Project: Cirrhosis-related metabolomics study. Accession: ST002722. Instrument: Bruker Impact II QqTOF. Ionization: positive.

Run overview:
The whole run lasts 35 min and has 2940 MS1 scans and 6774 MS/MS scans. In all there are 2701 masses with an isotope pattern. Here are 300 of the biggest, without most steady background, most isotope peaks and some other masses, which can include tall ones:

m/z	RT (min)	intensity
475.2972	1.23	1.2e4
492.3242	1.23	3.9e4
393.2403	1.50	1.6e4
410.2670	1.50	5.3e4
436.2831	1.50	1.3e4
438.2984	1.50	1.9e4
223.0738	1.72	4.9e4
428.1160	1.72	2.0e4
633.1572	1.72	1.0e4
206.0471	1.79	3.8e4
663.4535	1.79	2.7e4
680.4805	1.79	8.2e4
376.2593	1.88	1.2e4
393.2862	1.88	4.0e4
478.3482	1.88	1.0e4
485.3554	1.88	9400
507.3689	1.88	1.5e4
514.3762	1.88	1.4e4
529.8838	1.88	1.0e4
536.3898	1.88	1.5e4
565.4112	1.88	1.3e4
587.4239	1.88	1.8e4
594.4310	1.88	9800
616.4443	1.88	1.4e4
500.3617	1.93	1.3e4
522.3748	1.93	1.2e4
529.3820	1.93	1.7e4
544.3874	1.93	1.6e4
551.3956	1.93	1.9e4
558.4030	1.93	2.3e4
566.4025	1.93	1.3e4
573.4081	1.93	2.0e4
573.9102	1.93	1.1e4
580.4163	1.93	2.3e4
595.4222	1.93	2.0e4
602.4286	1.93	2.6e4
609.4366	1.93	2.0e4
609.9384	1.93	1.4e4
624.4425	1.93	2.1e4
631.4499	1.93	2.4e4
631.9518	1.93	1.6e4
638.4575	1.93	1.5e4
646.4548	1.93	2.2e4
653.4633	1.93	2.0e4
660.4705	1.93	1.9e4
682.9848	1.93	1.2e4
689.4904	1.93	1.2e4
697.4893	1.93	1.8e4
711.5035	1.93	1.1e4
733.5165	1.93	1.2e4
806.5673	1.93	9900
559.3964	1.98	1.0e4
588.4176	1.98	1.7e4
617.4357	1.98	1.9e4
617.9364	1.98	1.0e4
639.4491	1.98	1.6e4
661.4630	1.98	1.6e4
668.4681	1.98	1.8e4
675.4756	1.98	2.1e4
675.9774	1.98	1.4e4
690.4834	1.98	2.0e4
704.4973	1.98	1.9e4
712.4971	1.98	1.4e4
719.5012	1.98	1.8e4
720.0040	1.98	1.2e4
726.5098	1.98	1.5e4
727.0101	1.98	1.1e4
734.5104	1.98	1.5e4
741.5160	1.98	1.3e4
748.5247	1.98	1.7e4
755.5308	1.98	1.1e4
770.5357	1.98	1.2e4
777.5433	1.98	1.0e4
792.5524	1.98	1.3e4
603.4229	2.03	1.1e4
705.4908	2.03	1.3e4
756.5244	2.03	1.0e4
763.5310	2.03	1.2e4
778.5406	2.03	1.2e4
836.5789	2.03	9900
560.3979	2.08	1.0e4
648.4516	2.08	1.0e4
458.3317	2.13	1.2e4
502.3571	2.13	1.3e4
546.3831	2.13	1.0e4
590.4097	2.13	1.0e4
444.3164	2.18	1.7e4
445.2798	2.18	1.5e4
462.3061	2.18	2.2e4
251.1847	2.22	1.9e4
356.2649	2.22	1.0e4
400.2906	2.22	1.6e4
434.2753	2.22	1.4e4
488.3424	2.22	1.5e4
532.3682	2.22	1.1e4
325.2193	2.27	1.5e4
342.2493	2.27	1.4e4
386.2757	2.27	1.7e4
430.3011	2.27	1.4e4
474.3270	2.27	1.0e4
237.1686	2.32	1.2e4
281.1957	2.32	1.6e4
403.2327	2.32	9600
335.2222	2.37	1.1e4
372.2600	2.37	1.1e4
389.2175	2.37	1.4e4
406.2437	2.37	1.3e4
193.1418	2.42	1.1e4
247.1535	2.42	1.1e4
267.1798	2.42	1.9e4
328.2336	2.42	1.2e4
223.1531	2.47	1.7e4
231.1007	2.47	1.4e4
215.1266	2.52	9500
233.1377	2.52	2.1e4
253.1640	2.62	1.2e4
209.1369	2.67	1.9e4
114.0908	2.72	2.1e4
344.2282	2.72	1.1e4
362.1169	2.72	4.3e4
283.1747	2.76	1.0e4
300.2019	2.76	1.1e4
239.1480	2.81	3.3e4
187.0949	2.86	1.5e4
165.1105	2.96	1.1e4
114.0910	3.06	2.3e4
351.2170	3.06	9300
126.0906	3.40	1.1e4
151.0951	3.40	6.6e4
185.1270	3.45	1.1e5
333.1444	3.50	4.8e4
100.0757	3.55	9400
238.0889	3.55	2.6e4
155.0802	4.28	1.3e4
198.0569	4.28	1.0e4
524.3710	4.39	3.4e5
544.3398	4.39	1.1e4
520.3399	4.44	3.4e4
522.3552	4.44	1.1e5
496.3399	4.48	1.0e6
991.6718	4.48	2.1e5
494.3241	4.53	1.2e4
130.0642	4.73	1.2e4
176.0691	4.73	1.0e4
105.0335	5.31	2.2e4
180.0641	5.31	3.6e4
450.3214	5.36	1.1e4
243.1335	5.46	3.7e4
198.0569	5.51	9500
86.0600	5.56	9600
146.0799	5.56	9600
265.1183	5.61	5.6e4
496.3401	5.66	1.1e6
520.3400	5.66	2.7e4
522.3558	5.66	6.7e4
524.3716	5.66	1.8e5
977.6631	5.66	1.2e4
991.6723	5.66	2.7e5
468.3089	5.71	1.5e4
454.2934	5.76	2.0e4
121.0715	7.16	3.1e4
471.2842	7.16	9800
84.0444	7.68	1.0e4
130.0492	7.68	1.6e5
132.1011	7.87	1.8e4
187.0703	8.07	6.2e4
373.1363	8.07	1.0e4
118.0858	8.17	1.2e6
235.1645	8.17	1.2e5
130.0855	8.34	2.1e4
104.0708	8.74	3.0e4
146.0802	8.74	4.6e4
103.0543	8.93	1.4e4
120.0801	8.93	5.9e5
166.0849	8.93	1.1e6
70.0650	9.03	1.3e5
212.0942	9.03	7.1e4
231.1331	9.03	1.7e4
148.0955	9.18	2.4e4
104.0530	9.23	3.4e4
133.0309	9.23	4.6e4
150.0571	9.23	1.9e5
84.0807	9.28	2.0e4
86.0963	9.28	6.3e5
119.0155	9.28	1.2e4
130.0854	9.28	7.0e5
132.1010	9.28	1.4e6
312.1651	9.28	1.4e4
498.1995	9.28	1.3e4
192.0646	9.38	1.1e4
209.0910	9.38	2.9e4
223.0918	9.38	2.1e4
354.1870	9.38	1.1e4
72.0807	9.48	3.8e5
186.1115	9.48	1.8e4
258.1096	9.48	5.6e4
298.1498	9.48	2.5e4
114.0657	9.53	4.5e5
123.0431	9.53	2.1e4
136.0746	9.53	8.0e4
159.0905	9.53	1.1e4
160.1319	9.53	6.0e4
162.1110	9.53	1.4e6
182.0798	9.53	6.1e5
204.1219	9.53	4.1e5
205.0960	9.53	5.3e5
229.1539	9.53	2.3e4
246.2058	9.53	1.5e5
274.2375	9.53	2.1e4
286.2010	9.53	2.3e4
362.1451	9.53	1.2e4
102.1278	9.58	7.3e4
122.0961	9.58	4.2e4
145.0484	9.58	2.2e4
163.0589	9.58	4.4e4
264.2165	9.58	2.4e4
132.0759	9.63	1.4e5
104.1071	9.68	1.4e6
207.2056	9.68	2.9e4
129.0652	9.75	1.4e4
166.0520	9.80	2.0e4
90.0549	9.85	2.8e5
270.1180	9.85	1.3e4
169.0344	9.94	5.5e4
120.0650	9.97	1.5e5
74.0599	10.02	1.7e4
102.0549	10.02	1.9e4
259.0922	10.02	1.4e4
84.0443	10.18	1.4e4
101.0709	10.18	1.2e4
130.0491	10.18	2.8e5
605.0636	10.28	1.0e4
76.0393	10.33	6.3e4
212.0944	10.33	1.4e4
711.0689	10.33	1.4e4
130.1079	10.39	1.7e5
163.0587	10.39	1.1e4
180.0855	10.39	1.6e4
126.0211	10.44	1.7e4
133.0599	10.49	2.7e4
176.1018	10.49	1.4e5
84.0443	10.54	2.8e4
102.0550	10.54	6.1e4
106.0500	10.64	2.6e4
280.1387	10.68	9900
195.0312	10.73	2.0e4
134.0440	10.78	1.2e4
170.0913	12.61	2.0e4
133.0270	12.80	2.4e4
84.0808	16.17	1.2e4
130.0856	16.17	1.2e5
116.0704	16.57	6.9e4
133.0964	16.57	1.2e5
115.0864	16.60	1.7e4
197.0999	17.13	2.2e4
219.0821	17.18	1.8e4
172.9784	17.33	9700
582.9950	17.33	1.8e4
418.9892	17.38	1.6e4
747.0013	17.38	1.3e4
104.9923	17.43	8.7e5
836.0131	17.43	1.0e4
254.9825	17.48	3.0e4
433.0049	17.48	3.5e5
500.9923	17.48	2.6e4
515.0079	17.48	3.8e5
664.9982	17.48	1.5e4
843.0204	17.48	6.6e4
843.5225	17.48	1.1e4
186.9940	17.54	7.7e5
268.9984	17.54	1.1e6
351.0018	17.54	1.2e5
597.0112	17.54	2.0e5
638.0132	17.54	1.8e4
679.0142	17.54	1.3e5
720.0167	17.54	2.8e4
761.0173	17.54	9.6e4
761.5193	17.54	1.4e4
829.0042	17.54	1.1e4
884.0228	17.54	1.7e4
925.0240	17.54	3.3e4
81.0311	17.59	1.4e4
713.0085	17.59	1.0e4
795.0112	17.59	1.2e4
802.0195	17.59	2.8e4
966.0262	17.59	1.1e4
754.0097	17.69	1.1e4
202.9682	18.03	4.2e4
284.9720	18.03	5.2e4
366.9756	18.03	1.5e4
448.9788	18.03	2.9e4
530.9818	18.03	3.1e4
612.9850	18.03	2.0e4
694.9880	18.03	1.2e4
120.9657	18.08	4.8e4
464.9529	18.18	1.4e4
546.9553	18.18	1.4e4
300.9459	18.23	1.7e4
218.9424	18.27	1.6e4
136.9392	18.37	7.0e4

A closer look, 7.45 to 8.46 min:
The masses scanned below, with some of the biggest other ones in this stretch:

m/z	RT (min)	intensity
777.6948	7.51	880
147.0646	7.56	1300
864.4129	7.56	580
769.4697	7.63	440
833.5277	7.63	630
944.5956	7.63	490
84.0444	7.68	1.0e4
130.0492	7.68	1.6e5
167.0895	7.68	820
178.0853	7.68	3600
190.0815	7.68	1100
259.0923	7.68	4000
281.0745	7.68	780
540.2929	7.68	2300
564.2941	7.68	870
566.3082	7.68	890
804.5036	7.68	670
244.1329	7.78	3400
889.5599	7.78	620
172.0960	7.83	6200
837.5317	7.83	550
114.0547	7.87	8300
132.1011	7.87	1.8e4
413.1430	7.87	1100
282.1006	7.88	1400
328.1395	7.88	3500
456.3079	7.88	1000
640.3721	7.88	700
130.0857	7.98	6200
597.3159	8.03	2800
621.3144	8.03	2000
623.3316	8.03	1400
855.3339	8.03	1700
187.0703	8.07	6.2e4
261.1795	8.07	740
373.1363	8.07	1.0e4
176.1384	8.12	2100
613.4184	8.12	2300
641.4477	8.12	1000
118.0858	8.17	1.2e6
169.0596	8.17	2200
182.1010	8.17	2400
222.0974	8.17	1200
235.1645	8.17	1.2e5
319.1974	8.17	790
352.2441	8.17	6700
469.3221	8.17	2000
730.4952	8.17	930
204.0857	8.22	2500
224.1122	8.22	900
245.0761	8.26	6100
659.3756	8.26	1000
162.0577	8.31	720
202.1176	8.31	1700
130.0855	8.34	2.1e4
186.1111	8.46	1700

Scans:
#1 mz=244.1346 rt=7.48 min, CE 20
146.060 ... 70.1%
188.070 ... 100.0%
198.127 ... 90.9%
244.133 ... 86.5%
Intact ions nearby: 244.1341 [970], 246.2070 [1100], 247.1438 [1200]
The ion is C15H18NO2+. Confidence 0.93.
Peaks:
  146.060: C9H8NO+ (C6H10O lost)
  188.070: C11H10NO2+ (C4H8 lost)
  198.127: C14H16N+ (CH2O2 lost)
  244.133: precursor
Chance of each structure for C15H17NO2 [M+H]+:
  Monaprenylindole A, CC(C)=CCc1ccc2c(CC(=O)O)c[nH]c2c1, p=0.05
  2-[7-(3-methylbut-2-enyl)-1H-indol-3-yl]acetic acid, CC(C)=CCc1cccc2c(CC(=O)O)c[nH]c12, p=0.03
  CC(C)=CCc1ccc2[nH]cc(CC(=O)O)c2c1 (in silico), p=0.03
  other, p=0.89

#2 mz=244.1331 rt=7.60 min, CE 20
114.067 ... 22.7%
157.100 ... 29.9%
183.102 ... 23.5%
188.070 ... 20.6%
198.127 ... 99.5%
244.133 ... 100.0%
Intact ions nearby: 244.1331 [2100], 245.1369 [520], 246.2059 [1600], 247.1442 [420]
The ion is C15H18NO2+. Confidence 0.90.
Peaks:
  157.100: C12H13+ (C3H5NO2 lost)
  188.070: C11H10NO2+ (C4H8 lost)
  198.127: C14H16N+ (CH2O2 lost)
  244.133: precursor
Chance of each structure:
  Cc1cc(C)c2c(c1)C1C=CCC1C(C(=O)O)N2 as [M+H]+, p=0.07
  Monaprenylindole A, CC(C)=CCc1ccc2c(CC(=O)O)c[nH]c2c1 as [M+H]+, p=0.05
  Ximoprofen, CC(C(=O)O)c1ccc(C2CCCC(=NO)C2)cc1 as [M+H-H2O]+, p=0.05
  other, p=0.83

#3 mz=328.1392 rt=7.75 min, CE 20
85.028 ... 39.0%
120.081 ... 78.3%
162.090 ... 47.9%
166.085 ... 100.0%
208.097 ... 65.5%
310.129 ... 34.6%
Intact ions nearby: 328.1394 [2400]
C15H22NO7+; most likely C15H21NO7 as [M+H]+. No structure assigned. Confidence 0.99.
Peaks:
  85.028: C4H5O2+
  120.081: C8H10N+
  162.090: C10H12NO+ (C5H10O6 lost)
  166.085: C9H12NO2+ (C6H10O5 lost)
  208.097: C11H14NO3+ (C4H8O4 lost)
  310.129: C15H20NO6+ (H2O lost)
Chance of each structure for C15H21NO7 [M+H]+:
  O=C(O)C(Cc1ccccc1)NC1OC(CO)C(O)C(O)C1O (in silico), p=0.20
  other, p=0.80

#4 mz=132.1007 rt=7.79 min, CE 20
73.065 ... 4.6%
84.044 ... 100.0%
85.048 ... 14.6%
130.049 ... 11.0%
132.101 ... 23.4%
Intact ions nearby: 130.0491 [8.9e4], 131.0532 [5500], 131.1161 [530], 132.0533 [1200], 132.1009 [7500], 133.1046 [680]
The ion is C6H14NO2+. A better scan would help confirm this. Confidence 0.90.
Peaks:
  73.065: C4H9O+ (C2H5NO lost)
  84.044: C4H6NO+
  132.101: precursor
Chance of each structure for C6H13NO2 [M+H]+:
  Leucine, CC(C)CC(N)C(=O)O, p=0.10
  Aminocaproic acid, NCCCCCC(=O)O, p=0.05
  Isoleucine, CCC(C)C(N)C(=O)O, p=0.04
  other, p=0.81

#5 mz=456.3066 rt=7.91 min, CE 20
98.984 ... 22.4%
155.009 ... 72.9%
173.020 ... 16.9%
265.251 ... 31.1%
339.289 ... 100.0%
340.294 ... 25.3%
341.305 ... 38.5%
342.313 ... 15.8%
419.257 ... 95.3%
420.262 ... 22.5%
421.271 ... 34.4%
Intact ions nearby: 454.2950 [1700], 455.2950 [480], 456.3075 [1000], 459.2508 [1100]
Best ion formula, uncertain: C21H47NO7P+.

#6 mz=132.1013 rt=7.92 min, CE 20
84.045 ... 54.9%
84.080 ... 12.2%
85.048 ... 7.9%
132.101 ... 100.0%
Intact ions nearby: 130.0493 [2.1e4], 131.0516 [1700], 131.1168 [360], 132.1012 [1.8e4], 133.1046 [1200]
The ion is C6H14NO2+. Confidence 0.92.
Peaks:
  84.045: C4H6NO+
  84.080: C5H10N+ (CH4O2 lost)
  132.101: precursor
Chance of each structure:
  Ethyl crotonate, CC=CC(=O)OCC as [M+NH4]+, p=0.26
  5,6-dimethyl-1,3-oxazinan-4-ol, CC1OCNC(O)C1C as [M+H]+, p=0.03
  other, p=0.71

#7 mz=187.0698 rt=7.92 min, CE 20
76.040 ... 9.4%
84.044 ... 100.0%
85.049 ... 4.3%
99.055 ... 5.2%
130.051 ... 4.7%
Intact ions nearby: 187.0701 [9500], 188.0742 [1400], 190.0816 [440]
The ion is C7H11N2O4+. Confidence 0.99.
Peaks:
  76.040: C2H6NO2+ (C5H5NO2 lost)
  84.044: C4H6NO+ (C3H5NO3 lost)
  99.055: C4H7N2O+ (C3H4O3 lost)
  130.051: C5H8NO3+ (C2H3NO lost)
Chance of each structure for C7H10N2O4 [M+H]+:
  NCC(=O)N1C(=O)CCC1C(=O)O (in silico), p=0.14
  Pyroglutamylglycine, O=C(O)CNC(=O)C1CCC(O)=N1, p=0.05
  other, p=0.81

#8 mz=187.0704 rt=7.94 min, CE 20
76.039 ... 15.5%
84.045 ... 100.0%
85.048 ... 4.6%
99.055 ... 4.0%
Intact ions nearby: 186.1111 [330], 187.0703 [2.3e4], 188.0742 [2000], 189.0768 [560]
The ion is C7H11N2O4+. Confidence 0.99. Likely class: Carboxylic acids and derivatives.
Peaks:
  76.039: C2H6NO2+ (C5H5NO2 lost)
  84.045: C4H6NO+ (C3H5NO3 lost)
  99.055: C4H7N2O+ (C3H4O3 lost)
Chance of each structure for C7H10N2O4 [M+H]+:
  NCC(=O)N1C(=O)CCC1C(=O)O (in silico), p=0.14
  Pyroglutamylglycine, O=C(O)CNC(=O)C1CCC(O)=N1, p=0.05
  other, p=0.81

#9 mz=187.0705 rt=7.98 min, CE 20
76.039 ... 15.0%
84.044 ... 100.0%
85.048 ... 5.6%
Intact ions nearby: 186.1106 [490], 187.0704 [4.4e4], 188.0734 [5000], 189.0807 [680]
The ion is C7H11N2O4+. Confidence 0.99. Likely class: Carboxylic acids and derivatives.
Peaks:
  76.039: C2H6NO2+ (C5H5NO2 lost)
  84.044: C4H6NO+ (C3H5NO3 lost)
Chance of each structure for C7H10N2O4 [M+H]+:
  NCC(=O)N1C(=O)CCC1C(=O)O (in silico), p=0.14
  Pyroglutamylglycine, O=C(O)CNC(=O)C1CCC(O)=N1, p=0.05
  other, p=0.81

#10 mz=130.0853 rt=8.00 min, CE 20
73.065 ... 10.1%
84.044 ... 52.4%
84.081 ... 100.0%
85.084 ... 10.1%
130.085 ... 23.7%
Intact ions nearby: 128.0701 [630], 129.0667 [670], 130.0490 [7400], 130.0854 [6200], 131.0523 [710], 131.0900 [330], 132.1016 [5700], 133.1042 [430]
C6H12NO2+; most likely C6H11NO2 as [M+H]+. No structure assigned. Confidence 0.97.
Peaks:
  73.065: C4H9O+ (C2H3NO lost)
  84.044: C4H6NO+ (C2H6O lost)
  84.081: C5H10N+ (CH2O2 lost)
  130.085: precursor
Chance of each structure for C6H11NO2 [M+H]+:
  Pipecolic acid, O=C(O)C1CCCCN1, p=0.17
  N-Methyl-L-proline, CN1CCCC1C(=O)O, p=0.05
  cycloleucine, NC1(C(=O)O)CCCC1, p=0.05
  other, p=0.73

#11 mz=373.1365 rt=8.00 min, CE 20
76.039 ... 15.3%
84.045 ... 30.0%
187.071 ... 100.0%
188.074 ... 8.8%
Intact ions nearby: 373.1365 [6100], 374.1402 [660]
The ion is C14H21N4O8+. Confidence 0.91. Likely class: Carboxylic acids and derivatives. Another ion of the same compound would help confirm this.
Peaks:
  76.039: C2H6NO2+
  84.045: C4H6NO+
  187.071: C7H11N2O4+ (C7H10N2O4 lost)

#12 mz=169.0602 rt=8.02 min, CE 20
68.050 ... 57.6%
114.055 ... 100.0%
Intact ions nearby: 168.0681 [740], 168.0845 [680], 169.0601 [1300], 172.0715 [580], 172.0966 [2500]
C7H9N2O3+; most likely C7H8N2O3 as [M+H]+. No structure assigned. Confidence 0.76.
Peaks:
  68.050: C4H6N+ (C3H3NO3 lost)
  114.055: C5H8NO2+ (C2HNO lost)
Chance of each structure for C7H8N2O3 [M+H]+:
  1-(cyanomethyl)-5-oxopyrrolidine-2-carboxylic acid, N#CCN1C(=O)CCC1C(=O)O, p=0.12
  other, p=0.88

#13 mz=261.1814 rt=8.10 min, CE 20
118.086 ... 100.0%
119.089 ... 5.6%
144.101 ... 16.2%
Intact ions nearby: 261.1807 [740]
C12H25N2O4+; most likely C12H24N2O4 as [M+H]+. No structure assigned. Confidence 0.72.
Peaks:
  118.086: C5H12NO2+ (C7H13NO2 lost)
  144.101: C7H14NO2+ (C5H11NO2 lost)

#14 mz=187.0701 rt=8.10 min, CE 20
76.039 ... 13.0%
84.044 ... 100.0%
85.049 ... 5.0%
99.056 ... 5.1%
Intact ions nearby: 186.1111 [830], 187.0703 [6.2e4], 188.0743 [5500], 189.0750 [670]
The ion is C7H11N2O4+. Confidence 0.99.
Peaks:
  76.039: C2H6NO2+ (C5H5NO2 lost)
  84.044: C4H6NO+ (C3H5NO3 lost)
  99.056: C4H7N2O+ (C3H4O3 lost)
Chance of each structure for C7H10N2O4 [M+H]+:
  NCC(=O)N1C(=O)CCC1C(=O)O (in silico), p=0.14
  Pyroglutamylglycine, O=C(O)CNC(=O)C1CCC(O)=N1, p=0.05
  other, p=0.81

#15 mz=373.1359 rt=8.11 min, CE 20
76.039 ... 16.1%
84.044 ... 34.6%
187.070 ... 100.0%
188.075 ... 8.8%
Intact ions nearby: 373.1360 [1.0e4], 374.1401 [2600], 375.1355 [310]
The ion is C14H21N4O8+. Another ion of the same compound would help confirm this. Confidence 0.95.
Peaks:
  76.039: C2H6NO2+
  84.044: C4H6NO+
  187.070: C7H11N2O4+ (C7H10N2O4 lost)

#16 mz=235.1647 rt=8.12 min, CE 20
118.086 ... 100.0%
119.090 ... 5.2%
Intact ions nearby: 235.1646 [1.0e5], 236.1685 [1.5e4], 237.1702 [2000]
The ion is C10H23N2O4+. Confidence 0.97. Likely class: Carboxylic acids and derivatives.
Peaks:
  118.086: C5H12NO2+ (C5H11NO2 lost)

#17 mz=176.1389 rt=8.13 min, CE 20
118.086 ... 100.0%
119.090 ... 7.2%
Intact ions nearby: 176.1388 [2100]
The ion is C7H18N3O2+. Confidence 0.96.
Peaks:
  118.086: C5H12NO2+ (C2H6N2 lost)
Chance of each structure for C7H17N3O2 [M+H]+:
  3-[bis(2-hydroxyethyl)amino]propanimidamide, N=C(N)CCN(CCO)CCO, p=0.12
  other, p=0.88

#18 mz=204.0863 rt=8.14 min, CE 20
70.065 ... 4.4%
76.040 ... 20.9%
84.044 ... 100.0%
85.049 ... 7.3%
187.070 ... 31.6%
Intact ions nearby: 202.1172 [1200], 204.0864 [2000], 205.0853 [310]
The ion is C8H14NO5+. Another ion of the same compound would help confirm this. Confidence 0.94.
Peaks:
  70.065: C4H8N+ (C4H6O5 lost)
  76.040: C2H6NO2+ (C6H8O3 lost)
  84.044: C4H6NO+ (C4H8O4 lost)

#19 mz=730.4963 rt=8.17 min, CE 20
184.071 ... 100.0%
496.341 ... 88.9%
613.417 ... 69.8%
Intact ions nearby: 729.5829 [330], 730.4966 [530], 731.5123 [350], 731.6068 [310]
Tentatively the lipid PS 33:1 (C39H74NO10P, [M+H-H2O]+). Confidence 0.68.
Peaks:
  184.071: C5H15NO4P+
  496.341: C24H51NO7P+

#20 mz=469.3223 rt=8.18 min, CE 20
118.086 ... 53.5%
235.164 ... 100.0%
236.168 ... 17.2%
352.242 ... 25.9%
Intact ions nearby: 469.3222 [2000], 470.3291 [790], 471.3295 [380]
Best ion formula, uncertain: C20H45N4O8+. Confidence 0.65.
Peaks:
  118.086: C5H12NO2+
  235.164: C10H23N2O4+
  352.242: C15H34N3O6+ (C5H11NO2 lost)

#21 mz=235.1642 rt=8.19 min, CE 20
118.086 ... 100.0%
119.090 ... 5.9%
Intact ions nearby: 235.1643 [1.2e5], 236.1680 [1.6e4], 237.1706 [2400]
The ion is C10H23N2O4+. Confidence 0.97.
Peaks:
  118.086: C5H12NO2+ (C5H11NO2 lost)

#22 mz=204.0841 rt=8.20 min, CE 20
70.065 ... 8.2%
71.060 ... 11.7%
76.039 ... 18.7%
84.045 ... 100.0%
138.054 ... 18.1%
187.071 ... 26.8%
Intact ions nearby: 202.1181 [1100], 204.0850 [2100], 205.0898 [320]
The ion is C8H14NO5+. A better scan would help confirm this. Confidence 0.92.
Peaks:
  70.065: C4H8N+ (C4H6O5 lost)
  76.039: C2H6NO2+ (C6H8O3 lost)
  84.045: C4H6NO+ (C4H8O4 lost)
  138.054: C7H8NO2+
Chance of each structure for C8H15NO6 [M+H-H2O]+:
  N-acetylglucosamine, CC(=O)NC1C(O)OC(CO)C(O)C1O, p=0.26
  N-Acetyl-D-Mannosamine, CC(=O)NC(C=O)C(O)C(O)C(O)CO, p=0.14
  CC(=O)NC1C(O)C(O)OC(CO)C1O, p=0.04
  other, p=0.56

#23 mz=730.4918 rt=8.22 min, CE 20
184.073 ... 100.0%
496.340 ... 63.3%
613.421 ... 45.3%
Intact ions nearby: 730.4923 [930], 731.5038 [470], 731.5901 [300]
Tentatively the lipid PS 33:1 (C39H74NO10P, [M+H-H2O]+). Confidence 0.68.
Peaks:
  184.073: C5H15NO4P+
  496.340: C24H51NO7P+
  613.421: C34H62O7P+ (C5H11NO2 lost)

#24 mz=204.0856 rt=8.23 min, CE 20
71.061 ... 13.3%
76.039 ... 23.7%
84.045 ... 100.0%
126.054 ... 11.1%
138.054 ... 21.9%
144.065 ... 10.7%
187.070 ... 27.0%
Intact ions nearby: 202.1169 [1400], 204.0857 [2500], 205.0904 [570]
The ion is C8H14NO5+. A better scan would help confirm this. Confidence 0.98.
Peaks:
  76.039: C2H6NO2+ (C6H8O3 lost)
  84.045: C4H6NO+ (C4H8O4 lost)
  126.054: C6H8NO2+ (C2H6O3 lost)
  138.054: C7H8NO2+
  144.065: C6H10NO3+ (C2H4O2 lost)
Chance of each structure for C8H15NO6 [M+H-H2O]+:
  N-acetylglucosamine, CC(=O)NC1C(O)OC(CO)C(O)C1O, p=0.29
  N-Acetyl-D-Mannosamine, CC(=O)NC(C=O)C(O)C(O)C(O)CO, p=0.15
  CC(=O)NC1C(O)C(O)OC(CO)C1O, p=0.05
  other, p=0.51

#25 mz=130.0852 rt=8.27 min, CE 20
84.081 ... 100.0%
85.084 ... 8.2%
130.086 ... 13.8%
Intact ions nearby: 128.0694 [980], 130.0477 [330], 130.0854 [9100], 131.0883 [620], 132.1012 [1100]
C6H12NO2+; most likely C6H11NO2 as [M+H]+. No structure assigned. Confidence 0.98.
Peaks:
  84.081: C5H10N+ (CH2O2 lost)
  130.086: precursor
Chance of each structure for C6H11NO2 [M+H]+:
  Pipecolic acid, O=C(O)C1CCCCN1, p=0.18
  cycloleucine, NC1(C(=O)O)CCCC1, p=0.08
  other, p=0.74

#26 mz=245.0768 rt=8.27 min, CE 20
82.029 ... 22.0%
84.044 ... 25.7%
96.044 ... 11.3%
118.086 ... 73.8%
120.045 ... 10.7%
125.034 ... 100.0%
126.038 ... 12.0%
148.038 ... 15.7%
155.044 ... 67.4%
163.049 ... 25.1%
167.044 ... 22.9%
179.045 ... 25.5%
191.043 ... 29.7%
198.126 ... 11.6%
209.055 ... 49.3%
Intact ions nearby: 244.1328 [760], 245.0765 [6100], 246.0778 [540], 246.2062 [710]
Tentatively Pseudouridine, O=c1[nH]cc(C2OC(CO)C(O)C2O)c(=O)[nH]1 (C9H12N2O6, [M+H]+). Confidence 0.70.
Peaks:
  82.029: C4H4NO+ (C5H9NO5 lost)
  84.044: C4H6NO+ (C5H7NO5 lost)
  96.044: C5H6NO+ (C4H7NO5 lost)
  120.045: C7H6NO+ (C2H7NO5 lost)
  125.034: C5H5N2O2+ (C4H8O4 lost)
  148.038: C8H6NO2+
  155.044: C6H7N2O3+ (C3H6O3 lost)
  163.049: C8H7N2O2+
  167.044: C7H7N2O3+ (C2H6O3 lost)
  179.045: C8H7N2O3+
  191.043: C9H7N2O3+ (3 H2O lost)
  209.055: C9H9N2O4+ (2 H2O lost)
Chance of each structure for C9H12N2O6 [M+H]+:
  Pseudouridine, O=c1[nH]cc(C2OC(CO)C(O)C2O)c(=O)[nH]1, p=0.70
  5-(3,4,5-trihydroxyoxan-2-yl)-1H-pyrimidine-2,4-dione, O=c1[nH]cc(C2OCC(O)C(O)C2O)c(=O)[nH]1, p=0.07
  O=C1C=NC(C2OC(CO)C(O)C2O)C(=O)N1, p=0.04
  O=c1[nH]cc(C2(O)CC(O)C(CO)O2)c(=O)[nH]1, p=0.03
  other, p=0.16

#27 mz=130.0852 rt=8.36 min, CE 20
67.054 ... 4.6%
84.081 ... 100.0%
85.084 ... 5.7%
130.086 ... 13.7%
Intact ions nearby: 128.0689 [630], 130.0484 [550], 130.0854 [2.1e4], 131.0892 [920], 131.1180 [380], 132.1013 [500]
C6H12NO2+; most likely C6H11NO2 as [M+H]+. No structure assigned. Confidence 0.98. Likely class: Carboxylic acids and derivatives.
Peaks:
  67.054: C5H7+ (CH5NO2 lost)
  84.081: C5H10N+ (CH2O2 lost)
  130.086: precursor
Chance of each structure for C6H11NO2 [M+H]+:
  Pipecolic acid, O=C(O)C1CCCCN1, p=0.18
  cycloleucine, NC1(C(=O)O)CCCC1, p=0.08
  other, p=0.74

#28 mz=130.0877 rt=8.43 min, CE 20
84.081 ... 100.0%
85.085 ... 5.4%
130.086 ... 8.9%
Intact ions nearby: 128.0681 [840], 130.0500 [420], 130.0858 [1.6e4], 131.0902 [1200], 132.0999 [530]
C6H12NO2+; most likely C6H11NO2 as [M+H]+. No structure assigned. Confidence 0.99. Likely class: Carboxylic acids and derivatives.
Peaks:
  84.081: C5H10N+ (CH2O2 lost)
  130.086: precursor
Chance of each structure for C6H11NO2 [M+H]+:
  Pipecolic acid, O=C(O)C1CCCCN1, p=0.22
  cycloleucine, NC1(C(=O)O)CCCC1, p=0.06
  4-Methyl-2-pyroolidine carboxylic acid, CC1CNC(C(=O)O)C1, p=0.03
  other, p=0.69

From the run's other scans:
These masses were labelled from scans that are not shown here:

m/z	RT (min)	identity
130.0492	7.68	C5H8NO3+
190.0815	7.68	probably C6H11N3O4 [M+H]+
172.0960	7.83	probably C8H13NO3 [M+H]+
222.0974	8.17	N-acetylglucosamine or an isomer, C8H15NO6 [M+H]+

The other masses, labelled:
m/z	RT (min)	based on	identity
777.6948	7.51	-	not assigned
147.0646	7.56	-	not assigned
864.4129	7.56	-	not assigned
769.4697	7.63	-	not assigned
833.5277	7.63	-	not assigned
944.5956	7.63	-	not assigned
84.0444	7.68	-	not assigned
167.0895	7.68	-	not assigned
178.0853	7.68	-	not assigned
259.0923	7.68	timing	probably [2M+H]+ of the molecule that gives 130.0492 (C5H7NO3)
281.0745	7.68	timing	probably [2M+Na]+ of the molecule that gives 130.0492 (C5H7NO3)
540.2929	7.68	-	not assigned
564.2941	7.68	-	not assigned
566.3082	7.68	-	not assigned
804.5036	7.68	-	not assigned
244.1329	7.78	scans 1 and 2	C15H18NO2+
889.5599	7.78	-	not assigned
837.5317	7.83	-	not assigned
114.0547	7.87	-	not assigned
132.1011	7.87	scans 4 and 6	probably C6H14NO2+
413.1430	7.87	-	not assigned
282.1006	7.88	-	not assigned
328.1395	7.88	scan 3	probably C15H21NO7 [M+H]+
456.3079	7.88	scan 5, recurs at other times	tentatively C21H47NO7P+ (perhaps background, or a peak's tail)
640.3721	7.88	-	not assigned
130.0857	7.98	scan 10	probably C6H11NO2 [M+H]+
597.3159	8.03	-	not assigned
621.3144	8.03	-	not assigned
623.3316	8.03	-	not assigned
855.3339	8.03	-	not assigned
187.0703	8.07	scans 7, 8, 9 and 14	C7H11N2O4+
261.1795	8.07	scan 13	probably C12H24N2O4 [M+H]+
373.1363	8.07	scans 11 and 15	probably C14H21N4O8+
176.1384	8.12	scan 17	C7H18N3O2+
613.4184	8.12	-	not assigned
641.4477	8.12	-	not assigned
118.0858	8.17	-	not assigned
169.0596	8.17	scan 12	probably C7H8N2O3 [M+H]+
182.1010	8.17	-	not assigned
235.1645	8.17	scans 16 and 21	C10H23N2O4+
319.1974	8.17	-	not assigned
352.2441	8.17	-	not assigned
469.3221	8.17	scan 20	tentatively C20H45N4O8+
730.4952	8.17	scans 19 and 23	tentatively PS 33:1, C39H74NO10P [M+H-H2O]+
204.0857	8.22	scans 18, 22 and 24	probably C8H14NO5+
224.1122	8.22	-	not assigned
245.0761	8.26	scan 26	tentatively Pseudouridine, C9H12N2O6 [M+H]+
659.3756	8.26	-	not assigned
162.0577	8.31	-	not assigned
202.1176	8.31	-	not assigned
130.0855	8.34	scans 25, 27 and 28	probably C6H11NO2 [M+H]+
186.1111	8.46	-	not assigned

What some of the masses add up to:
- At 7.68 min, 3 masses probably come from one molecule, C5H7NO3: 130.0492 [M+H]+, 259.0923 [2M+H]+ and 281.0745 [2M+Na]+.